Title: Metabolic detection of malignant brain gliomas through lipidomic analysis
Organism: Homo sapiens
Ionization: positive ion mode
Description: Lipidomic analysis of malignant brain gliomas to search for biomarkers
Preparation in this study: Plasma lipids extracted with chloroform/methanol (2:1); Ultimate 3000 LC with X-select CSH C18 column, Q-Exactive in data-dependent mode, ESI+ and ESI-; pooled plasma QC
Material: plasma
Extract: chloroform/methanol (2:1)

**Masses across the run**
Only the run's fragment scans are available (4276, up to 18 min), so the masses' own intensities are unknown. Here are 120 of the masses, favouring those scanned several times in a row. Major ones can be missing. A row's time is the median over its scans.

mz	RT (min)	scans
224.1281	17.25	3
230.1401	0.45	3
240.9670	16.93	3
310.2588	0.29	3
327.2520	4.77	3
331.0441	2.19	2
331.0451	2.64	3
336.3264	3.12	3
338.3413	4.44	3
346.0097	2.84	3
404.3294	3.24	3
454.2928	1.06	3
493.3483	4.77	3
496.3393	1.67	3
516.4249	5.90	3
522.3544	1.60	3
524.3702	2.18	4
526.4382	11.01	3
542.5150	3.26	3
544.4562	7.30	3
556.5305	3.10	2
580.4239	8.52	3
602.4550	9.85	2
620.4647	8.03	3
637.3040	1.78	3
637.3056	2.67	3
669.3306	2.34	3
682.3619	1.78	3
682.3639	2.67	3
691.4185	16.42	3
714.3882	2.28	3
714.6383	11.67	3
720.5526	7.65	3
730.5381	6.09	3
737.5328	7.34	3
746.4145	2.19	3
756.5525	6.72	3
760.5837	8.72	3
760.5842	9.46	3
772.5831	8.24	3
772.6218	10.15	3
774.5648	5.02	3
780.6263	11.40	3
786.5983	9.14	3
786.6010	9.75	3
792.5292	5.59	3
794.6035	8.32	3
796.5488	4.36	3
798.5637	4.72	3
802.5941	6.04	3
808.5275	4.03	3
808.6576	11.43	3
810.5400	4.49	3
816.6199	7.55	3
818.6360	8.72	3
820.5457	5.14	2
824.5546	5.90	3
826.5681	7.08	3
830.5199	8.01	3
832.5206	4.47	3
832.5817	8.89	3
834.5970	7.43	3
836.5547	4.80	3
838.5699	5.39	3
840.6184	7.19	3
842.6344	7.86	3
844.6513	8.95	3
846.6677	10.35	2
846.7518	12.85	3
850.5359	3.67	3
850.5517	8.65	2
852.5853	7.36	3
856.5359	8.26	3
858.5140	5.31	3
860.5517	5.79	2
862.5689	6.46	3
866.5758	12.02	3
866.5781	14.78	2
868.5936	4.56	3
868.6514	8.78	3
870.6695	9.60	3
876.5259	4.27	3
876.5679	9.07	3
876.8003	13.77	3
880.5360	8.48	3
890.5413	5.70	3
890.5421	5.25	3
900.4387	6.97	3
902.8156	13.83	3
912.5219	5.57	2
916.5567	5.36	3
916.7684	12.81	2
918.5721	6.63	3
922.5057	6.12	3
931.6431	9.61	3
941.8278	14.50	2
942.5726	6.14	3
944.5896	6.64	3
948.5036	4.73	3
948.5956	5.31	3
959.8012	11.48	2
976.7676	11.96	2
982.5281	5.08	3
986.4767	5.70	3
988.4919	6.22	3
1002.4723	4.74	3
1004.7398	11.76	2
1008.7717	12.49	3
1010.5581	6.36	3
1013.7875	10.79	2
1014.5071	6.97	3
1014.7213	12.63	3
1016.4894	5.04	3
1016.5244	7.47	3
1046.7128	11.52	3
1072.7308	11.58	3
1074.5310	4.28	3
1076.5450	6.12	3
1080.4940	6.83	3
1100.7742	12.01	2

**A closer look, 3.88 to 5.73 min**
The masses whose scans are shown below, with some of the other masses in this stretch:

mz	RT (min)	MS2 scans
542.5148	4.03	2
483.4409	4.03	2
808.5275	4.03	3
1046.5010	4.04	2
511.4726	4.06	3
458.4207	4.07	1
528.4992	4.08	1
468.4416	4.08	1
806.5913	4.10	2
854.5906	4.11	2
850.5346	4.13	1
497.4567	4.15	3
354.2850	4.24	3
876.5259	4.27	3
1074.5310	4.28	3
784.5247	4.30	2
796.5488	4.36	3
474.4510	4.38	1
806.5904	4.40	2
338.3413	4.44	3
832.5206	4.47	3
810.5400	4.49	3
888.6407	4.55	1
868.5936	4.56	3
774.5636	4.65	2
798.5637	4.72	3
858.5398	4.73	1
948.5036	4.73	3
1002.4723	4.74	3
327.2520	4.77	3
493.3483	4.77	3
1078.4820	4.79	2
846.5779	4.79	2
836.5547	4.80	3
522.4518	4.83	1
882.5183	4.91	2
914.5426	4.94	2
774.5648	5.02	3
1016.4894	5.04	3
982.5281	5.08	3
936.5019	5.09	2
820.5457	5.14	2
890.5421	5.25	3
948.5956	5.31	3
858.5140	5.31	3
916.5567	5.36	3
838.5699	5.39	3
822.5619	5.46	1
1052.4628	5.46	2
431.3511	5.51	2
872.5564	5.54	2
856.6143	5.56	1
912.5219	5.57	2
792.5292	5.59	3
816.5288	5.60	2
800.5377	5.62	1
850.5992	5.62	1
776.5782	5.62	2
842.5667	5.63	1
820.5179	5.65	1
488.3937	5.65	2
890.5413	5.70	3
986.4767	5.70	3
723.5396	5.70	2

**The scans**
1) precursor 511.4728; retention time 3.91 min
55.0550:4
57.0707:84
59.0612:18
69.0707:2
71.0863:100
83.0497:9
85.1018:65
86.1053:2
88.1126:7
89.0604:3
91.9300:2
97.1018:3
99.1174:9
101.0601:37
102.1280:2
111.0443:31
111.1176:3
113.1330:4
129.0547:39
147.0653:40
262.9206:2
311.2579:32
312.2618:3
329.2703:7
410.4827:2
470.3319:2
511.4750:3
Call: The ion is C32H63O4+. Estimated probability 0.99. Likely class: Fatty Acyls.
Peaks: 511.4750 precursor; 329.2703 C19H37O4+; 311.2579 C19H35O3+; 147.0653 C6H11O4+; 129.0547 C6H9O3+; 113.1330 C8H17+; 111.0443 C6H7O2+; 101.0601 C5H9O2+; 99.1174 C7H15+; 85.1018 C6H13+; 83.0497 C5H7O+; 71.0863 C5H11+; 57.0707 C4H9+

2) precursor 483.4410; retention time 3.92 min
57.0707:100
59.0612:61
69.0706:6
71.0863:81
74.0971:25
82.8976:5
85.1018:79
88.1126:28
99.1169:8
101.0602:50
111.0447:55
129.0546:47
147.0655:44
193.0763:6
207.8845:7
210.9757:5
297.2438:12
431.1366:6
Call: C30H59O4+; most likely C30H58O4 as [M+H]+. No structure assigned. Estimated probability 0.97. Likely class: Fatty Acyls.
Peaks: 297.2438 C18H33O3+; 147.0655 C6H11O4+; 129.0546 C6H9O3+; 111.0447 C6H7O2+; 101.0602 C5H9O2+; 99.1169 C7H15+; 85.1018 C6H13+; 71.0863 C5H11+; 69.0706 C5H9+; 57.0707 C4H9+
Possible structures for C30H58O4 [M+H]+ (probability): bis(10-methylundecyl) hexanedioate, CC(C)CCCCCCCCCOC(=O)CCCCC(=O)OCCCCCCCCCC(C)C, p=0.24; didodecyl hexanedioate, CCCCCCCCCCCCOC(=O)CCCCC(=O)OCCCCCCCCCCCC, p=0.09; bis(2-ethyldecyl) hexanedioate, CCCCCCCCC(CC)COC(=O)CCCCC(=O)OCC(CC)CCCCCCCC, p=0.05; bis(2-butyloctyl) hexanedioate, CCCCCCC(CCCC)COC(=O)CCCCC(=O)OCC(CCCC)CCCCCC, p=0.04; something else, p=0.58

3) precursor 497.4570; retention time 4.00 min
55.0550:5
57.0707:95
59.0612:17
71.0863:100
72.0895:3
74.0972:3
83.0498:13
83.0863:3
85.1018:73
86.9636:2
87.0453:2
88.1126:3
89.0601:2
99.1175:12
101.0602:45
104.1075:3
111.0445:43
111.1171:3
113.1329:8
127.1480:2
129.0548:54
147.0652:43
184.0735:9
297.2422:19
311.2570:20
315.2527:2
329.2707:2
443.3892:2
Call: The ion is C31H61O4+. Estimated probability 0.99.
Peaks: 297.2422 C18H33O3+; 147.0652 C6H11O4+; 129.0548 C6H9O3+; 113.1329 C8H17+; 111.0445 C6H7O2+; 101.0602 C5H9O2+; 99.1175 C7H15+; 85.1018 C6H13+; 83.0498 C5H7O+; 71.0863 C5H11+; 57.0707 C4H9+; 55.0550 C4H7+

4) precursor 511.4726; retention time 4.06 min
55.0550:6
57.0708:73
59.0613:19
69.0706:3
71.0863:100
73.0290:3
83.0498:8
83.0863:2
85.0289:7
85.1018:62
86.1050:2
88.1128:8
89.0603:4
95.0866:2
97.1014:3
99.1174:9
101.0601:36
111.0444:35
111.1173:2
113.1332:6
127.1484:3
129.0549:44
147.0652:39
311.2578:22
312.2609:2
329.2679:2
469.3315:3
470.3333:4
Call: The ion is C32H63O4+. Estimated probability 0.98. Likely class: Fatty Acyls.
Peaks: 311.2578 C19H35O3+; 147.0652 C6H11O4+; 129.0549 C6H9O3+; 113.1332 C8H17+; 111.0444 C6H7O2+; 101.0601 C5H9O2+; 99.1174 C7H15+; 85.1018 C6H13+; 85.0289 C4H5O2+; 83.0498 C5H7O+; 71.0863 C5H11+; 57.0708 C4H9+; 55.0550 C4H7+

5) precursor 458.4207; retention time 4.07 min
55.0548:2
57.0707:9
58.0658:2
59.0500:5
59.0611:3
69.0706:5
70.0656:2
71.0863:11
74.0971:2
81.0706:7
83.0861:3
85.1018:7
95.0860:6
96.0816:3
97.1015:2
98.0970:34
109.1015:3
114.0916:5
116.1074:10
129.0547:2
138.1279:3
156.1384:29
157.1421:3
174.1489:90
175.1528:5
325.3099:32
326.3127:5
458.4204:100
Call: The ion is C27H56NO4+. Estimated probability 0.97. Likely class: Fatty Acyls.
Peaks: 458.4204 precursor; 325.3099 C21H41O2+; 174.1489 C9H20NO2+; 156.1384 C9H18NO+; 116.1074 C6H14NO+; 114.0916 C6H12NO+; 98.0970 C6H12N+; 95.0860 C7H11+; 85.1018 C6H13+; 81.0706 C6H9+; 71.0863 C5H11+; 69.0706 C5H9+; 59.0500 C3H7O+; 57.0707 C4H9+
Possible structures for C27H55NO4 [M+H]+ (probability): CCCCCCCCCCCCCCCCCC(=O)OC(C)CN(CC(C)O)CC(C)O (in silico), p=0.12; something else, p=0.88

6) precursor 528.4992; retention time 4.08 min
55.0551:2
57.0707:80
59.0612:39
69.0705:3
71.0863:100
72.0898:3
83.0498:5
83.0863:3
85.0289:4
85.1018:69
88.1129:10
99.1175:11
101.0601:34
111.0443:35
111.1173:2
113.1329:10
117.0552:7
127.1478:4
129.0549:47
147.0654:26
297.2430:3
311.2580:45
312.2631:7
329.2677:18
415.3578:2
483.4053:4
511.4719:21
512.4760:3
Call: The ion is C32H66NO4+. Estimated probability 0.95. Likely class: Fatty Acyls.
Peaks: 511.4719 C32H63O4+ (NH3 lost); 329.2677 C19H37O4+; 147.0654 C6H11O4+; 129.0549 C6H9O3+; 127.1478 C9H19+; 117.0552 C5H9O3+; 113.1329 C8H17+; 111.0443 C6H7O2+; 101.0601 C5H9O2+; 99.1175 C7H15+; 85.1018 C6H13+; 83.0498 C5H7O+; 71.0863 C5H11+; 57.0707 C4H9+

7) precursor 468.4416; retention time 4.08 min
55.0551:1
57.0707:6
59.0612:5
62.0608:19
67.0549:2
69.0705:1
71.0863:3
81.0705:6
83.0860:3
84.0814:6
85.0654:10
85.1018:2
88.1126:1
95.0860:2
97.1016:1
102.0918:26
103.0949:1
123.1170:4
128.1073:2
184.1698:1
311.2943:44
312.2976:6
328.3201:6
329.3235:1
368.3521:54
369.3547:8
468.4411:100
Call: C29H58NO3+; most likely C29H57NO3 as [M+H]+. No structure assigned. Estimated probability 0.95.
Peaks: 468.4411 precursor; 368.3521 C23H46NO2+; 328.3201 C20H42NO2+; 311.2943 C20H39O2+; 123.1170 C9H15+; 102.0918 C5H12NO+; 85.0654 C5H9O+; 84.0814 C5H10N+; 83.0860 C6H11+; 81.0705 C6H9+; 71.0863 C5H11+; 62.0608 C2H8NO+; 57.0707 C4H9+
Possible structures for C29H57NO3 [M+H]+ (probability): CCCCCCCCCCCCCCCCCC(=O)OCCN1C(C)(C)CC(O)CC1(C)C, p=0.49; something else, p=0.51

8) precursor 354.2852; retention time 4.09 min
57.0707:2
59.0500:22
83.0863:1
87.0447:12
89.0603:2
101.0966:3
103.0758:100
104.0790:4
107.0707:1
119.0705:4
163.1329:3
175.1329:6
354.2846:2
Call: C17H40NO6+; most likely C17H36O6 as [M+NH4]+. No structure assigned. Estimated probability 0.95. Likely class: Organooxygen compounds.
Peaks: 354.2846 precursor; 175.1329 C9H19O3+; 103.0758 C5H11O2+; 87.0447 C4H7O2+; 59.0500 C3H7O+
Possible structures for C17H36O6 [M+NH4]+ (probability): CCCCOCCOCCOCOCCOCCOCCCC, p=0.42; something else, p=0.58

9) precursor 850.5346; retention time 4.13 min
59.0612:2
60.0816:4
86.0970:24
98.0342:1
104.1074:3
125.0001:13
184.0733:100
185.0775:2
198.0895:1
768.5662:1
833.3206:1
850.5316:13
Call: [M+H]+ of PC 42:12, C50H76NO8P (rule-based lipid annotation).
Peaks: 850.5316 precursor; 125.0001 C2H6O4P+; 86.0970 C5H12N+

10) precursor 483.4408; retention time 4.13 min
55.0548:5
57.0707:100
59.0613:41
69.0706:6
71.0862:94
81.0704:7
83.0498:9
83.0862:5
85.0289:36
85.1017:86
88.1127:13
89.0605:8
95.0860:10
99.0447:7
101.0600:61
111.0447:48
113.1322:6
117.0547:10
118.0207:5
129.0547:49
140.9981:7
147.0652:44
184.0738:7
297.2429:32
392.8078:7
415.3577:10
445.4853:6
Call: C30H59O4+; most likely C30H58O4 as [M+H]+. No structure assigned. Estimated probability 0.96. Likely class: Fatty Acyls.
Peaks: 297.2429 C18H33O3+; 147.0652 C6H11O4+; 129.0547 C6H9O3+; 117.0547 C5H9O3+; 113.1322 C8H17+; 111.0447 C6H7O2+; 101.0600 C5H9O2+; 99.0447 C5H7O2+; 95.0860 C7H11+; 85.1017 C6H13+; 85.0289 C4H5O2+; 83.0862 C6H11+; 83.0498 C5H7O+; 81.0704 C6H9+; 71.0862 C5H11+; 69.0706 C5H9+; 57.0707 C4H9+; 55.0548 C4H7+
Possible structures for C30H58O4 [M+H]+ (probability): bis(10-methylundecyl) hexanedioate, CC(C)CCCCCCCCCOC(=O)CCCCC(=O)OCCCCCCCCCC(C)C, p=0.24; didodecyl hexanedioate, CCCCCCCCCCCCOC(=O)CCCCC(=O)OCCCCCCCCCCCC, p=0.09; bis(2-ethyldecyl) hexanedioate, CCCCCCCCC(CC)COC(=O)CCCCC(=O)OCC(CC)CCCCCCCC, p=0.05; bis(2-butyloctyl) hexanedioate, CCCCCCC(CCCC)COC(=O)CCCCC(=O)OCC(CCCC)CCCCCC, p=0.04; something else, p=0.58

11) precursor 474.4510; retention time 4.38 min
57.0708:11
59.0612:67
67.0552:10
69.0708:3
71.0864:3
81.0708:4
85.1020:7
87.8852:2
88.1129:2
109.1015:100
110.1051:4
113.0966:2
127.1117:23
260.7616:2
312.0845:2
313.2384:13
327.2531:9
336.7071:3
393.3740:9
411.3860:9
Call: C28H60NO4+; most likely C28H56O4 as [M+NH4]+. No structure assigned. Estimated probability 0.97.
Peaks: 411.3860 C26H51O3+; 393.3740 C26H49O2+; 127.1117 C8H15O+; 109.1015 C8H13+; 85.1020 C6H13+; 81.0708 C6H9+; 67.0552 C5H7+; 57.0708 C4H9+

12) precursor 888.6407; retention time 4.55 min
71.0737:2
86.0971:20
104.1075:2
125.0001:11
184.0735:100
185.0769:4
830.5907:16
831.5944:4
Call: [M+H]+ of PC 44:7, C52H90NO8P. Estimated probability 0.98.
Peaks: 125.0001 C2H6O4P+; 86.0971 C5H12N+

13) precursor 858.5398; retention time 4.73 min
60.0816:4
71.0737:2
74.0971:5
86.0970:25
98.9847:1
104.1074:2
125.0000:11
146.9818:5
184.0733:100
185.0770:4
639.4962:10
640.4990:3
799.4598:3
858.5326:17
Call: Fragments with one fitting formula: 86.0970 C5H12N+, 74.0971 C4H12N+.

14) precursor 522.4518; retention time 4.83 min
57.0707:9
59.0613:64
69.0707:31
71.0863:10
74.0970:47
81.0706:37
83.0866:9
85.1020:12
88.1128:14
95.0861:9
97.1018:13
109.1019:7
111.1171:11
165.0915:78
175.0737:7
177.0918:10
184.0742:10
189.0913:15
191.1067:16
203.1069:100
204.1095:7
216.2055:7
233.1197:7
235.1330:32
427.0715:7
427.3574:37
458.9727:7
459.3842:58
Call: The ion is C32H60NO4+. Estimated probability 0.99. Likely class: Prenol lipids.
Peaks: 459.3842 C30H51O3+; 427.3574 C29H47O2+; 235.1330 C14H19O3+; 203.1069 C13H15O2+; 191.1067 C12H15O2+; 189.0913 C12H13O2+; 177.0918 C11H13O2+; 165.0915 C10H13O2+; 111.1171 C8H15+; 109.1019 C8H13+; 97.1018 C7H13+; 95.0861 C7H11+; 85.1020 C6H13+; 83.0866 C6H11+; 81.0706 C6H9+; 71.0863 C5H11+; 69.0707 C5H9+; 57.0707 C4H9+

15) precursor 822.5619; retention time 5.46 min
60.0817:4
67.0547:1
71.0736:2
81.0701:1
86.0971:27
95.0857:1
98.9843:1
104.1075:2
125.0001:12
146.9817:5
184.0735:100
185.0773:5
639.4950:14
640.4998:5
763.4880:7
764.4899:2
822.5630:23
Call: Ion formula probably C44H82NNaO9P+. Estimated probability 0.86. Likely class: Glycerophospholipids. Another ion of the same compound would help confirm this.
Peaks: 822.5630 precursor; 763.4880 C41H73NaO9P+ (C3H9N lost); 146.9817 C2H5NaO4P+; 86.0971 C5H12N+

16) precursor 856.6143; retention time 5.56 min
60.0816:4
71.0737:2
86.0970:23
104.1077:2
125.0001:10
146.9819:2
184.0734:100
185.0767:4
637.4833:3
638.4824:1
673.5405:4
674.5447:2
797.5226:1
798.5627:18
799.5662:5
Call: Ion formula probably C49H88NNaO7P+. Another ion of the same compound would help confirm this. Estimated probability 0.68.
Peaks: 86.0970 C5H12N+

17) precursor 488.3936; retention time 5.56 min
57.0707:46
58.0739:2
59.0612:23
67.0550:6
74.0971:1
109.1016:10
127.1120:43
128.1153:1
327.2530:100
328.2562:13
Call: Ion formula probably C27H54NO6+.
Peaks: 327.2530 C19H35O4+; 127.1120 C8H15O+; 109.1016 C8H13+; 67.0550 C5H7+; 57.0707 C4H9+

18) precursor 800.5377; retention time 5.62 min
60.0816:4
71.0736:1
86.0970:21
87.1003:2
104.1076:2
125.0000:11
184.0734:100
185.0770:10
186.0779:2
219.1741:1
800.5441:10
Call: C43H79NO10P+; most likely C43H78NO10P as [M+H]+. No structure assigned. Estimated probability 0.77. Likely class: Glycerophospholipids.
Peaks: 800.5441 precursor; 125.0000 C2H6O4P+; 86.0970 C5H12N+

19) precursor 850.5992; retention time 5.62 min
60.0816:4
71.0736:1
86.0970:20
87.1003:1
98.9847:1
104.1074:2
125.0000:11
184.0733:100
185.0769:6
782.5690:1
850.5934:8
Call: Tentatively the lipid PC 40:6;O (C48H84NO9P, [M+H]+). Estimated probability 0.68.
Peaks: 850.5934 precursor; 125.0000 C2H6O4P+; 86.0970 C5H12N+

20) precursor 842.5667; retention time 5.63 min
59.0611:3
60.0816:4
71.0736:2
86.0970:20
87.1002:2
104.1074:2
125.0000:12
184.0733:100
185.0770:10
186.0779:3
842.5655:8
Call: Formula only (level 4): ion C49H81NO8P+; adduct uncertain.
Peaks: 842.5655 precursor; 125.0000 C2H6O4P+; 86.0970 C5H12N+; 60.0816 C3H10N+

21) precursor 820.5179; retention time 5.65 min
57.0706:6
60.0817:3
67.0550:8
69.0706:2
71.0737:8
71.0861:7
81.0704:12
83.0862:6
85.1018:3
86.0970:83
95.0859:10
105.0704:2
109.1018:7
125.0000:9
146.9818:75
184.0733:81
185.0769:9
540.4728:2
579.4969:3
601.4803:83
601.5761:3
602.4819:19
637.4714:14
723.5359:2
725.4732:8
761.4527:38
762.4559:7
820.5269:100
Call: Fragments with one fitting formula: 109.1018 C8H13+, 95.0859 C7H11+, 86.0970 C5H12N+, 83.0862 C6H11+, 81.0704 C6H9+, 71.0861 C5H11+, 67.0550 C5H7+, 57.0706 C4H9+.

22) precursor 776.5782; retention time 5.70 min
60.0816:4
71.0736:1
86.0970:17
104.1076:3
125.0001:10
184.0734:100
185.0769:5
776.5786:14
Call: C42H83NO9P+; most likely C42H82NO9P as [M+H]+. No structure assigned. Estimated probability 0.85. Likely class: Glycerophospholipids.
Peaks: 776.5786 precursor; 125.0001 C2H6O4P+; 86.0970 C5H12N+

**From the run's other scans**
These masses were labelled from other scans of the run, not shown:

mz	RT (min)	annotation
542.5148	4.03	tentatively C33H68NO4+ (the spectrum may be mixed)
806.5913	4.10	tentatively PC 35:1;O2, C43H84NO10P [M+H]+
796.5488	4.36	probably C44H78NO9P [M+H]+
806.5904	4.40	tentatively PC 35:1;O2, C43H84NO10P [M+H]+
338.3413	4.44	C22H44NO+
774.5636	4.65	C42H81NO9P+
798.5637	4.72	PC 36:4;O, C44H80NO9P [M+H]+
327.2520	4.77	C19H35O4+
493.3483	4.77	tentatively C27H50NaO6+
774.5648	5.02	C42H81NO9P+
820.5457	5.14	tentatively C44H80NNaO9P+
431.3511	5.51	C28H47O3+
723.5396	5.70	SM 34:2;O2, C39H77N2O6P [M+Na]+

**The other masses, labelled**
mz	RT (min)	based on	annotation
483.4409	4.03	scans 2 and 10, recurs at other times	probably C30H58O4 [M+H]+ (perhaps background, or a peak's tail)
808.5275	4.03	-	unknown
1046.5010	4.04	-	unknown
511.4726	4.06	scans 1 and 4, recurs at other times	C32H63O4+ (perhaps background, or a peak's tail)
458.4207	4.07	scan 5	C27H56NO4+
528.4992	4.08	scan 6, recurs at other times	C32H66NO4+ (perhaps background, or a peak's tail)
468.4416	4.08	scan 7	probably C29H57NO3 [M+H]+
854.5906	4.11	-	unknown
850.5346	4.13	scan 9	PC 42:12, C50H76NO8P [M+H]+
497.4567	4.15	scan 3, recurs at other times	C31H61O4+ (perhaps background, or a peak's tail)
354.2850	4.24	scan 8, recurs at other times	probably C17H36O6 [M+NH4]+ (perhaps background, or a peak's tail)
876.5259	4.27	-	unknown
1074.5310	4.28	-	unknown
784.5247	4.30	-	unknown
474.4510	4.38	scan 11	probably C28H56O4 [M+NH4]+
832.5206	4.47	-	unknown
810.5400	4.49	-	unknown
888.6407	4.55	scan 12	PC 44:7, C52H90NO8P [M+H]+
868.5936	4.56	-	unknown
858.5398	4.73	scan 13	unknown
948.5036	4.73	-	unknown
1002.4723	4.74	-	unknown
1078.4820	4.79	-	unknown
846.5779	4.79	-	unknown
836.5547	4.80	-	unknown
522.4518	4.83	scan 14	C32H60NO4+
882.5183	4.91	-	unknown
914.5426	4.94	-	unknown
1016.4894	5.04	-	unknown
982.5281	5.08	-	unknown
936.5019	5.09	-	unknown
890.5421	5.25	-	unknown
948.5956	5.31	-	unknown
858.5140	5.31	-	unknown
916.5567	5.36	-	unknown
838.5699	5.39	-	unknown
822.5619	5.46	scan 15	tentatively C44H82NNaO9P+
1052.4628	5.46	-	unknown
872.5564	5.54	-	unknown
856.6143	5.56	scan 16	tentatively C49H88NNaO7P+
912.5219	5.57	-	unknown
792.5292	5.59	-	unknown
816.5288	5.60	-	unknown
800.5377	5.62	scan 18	probably C43H78NO10P [M+H]+
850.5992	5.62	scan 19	tentatively PC 40:6;O, C48H84NO9P [M+H]+
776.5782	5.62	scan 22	probably C42H82NO9P [M+H]+
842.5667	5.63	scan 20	C49H81NO8P+
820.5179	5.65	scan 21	unknown
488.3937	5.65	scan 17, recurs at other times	tentatively C27H54NO6+ (perhaps background, or a peak's tail)
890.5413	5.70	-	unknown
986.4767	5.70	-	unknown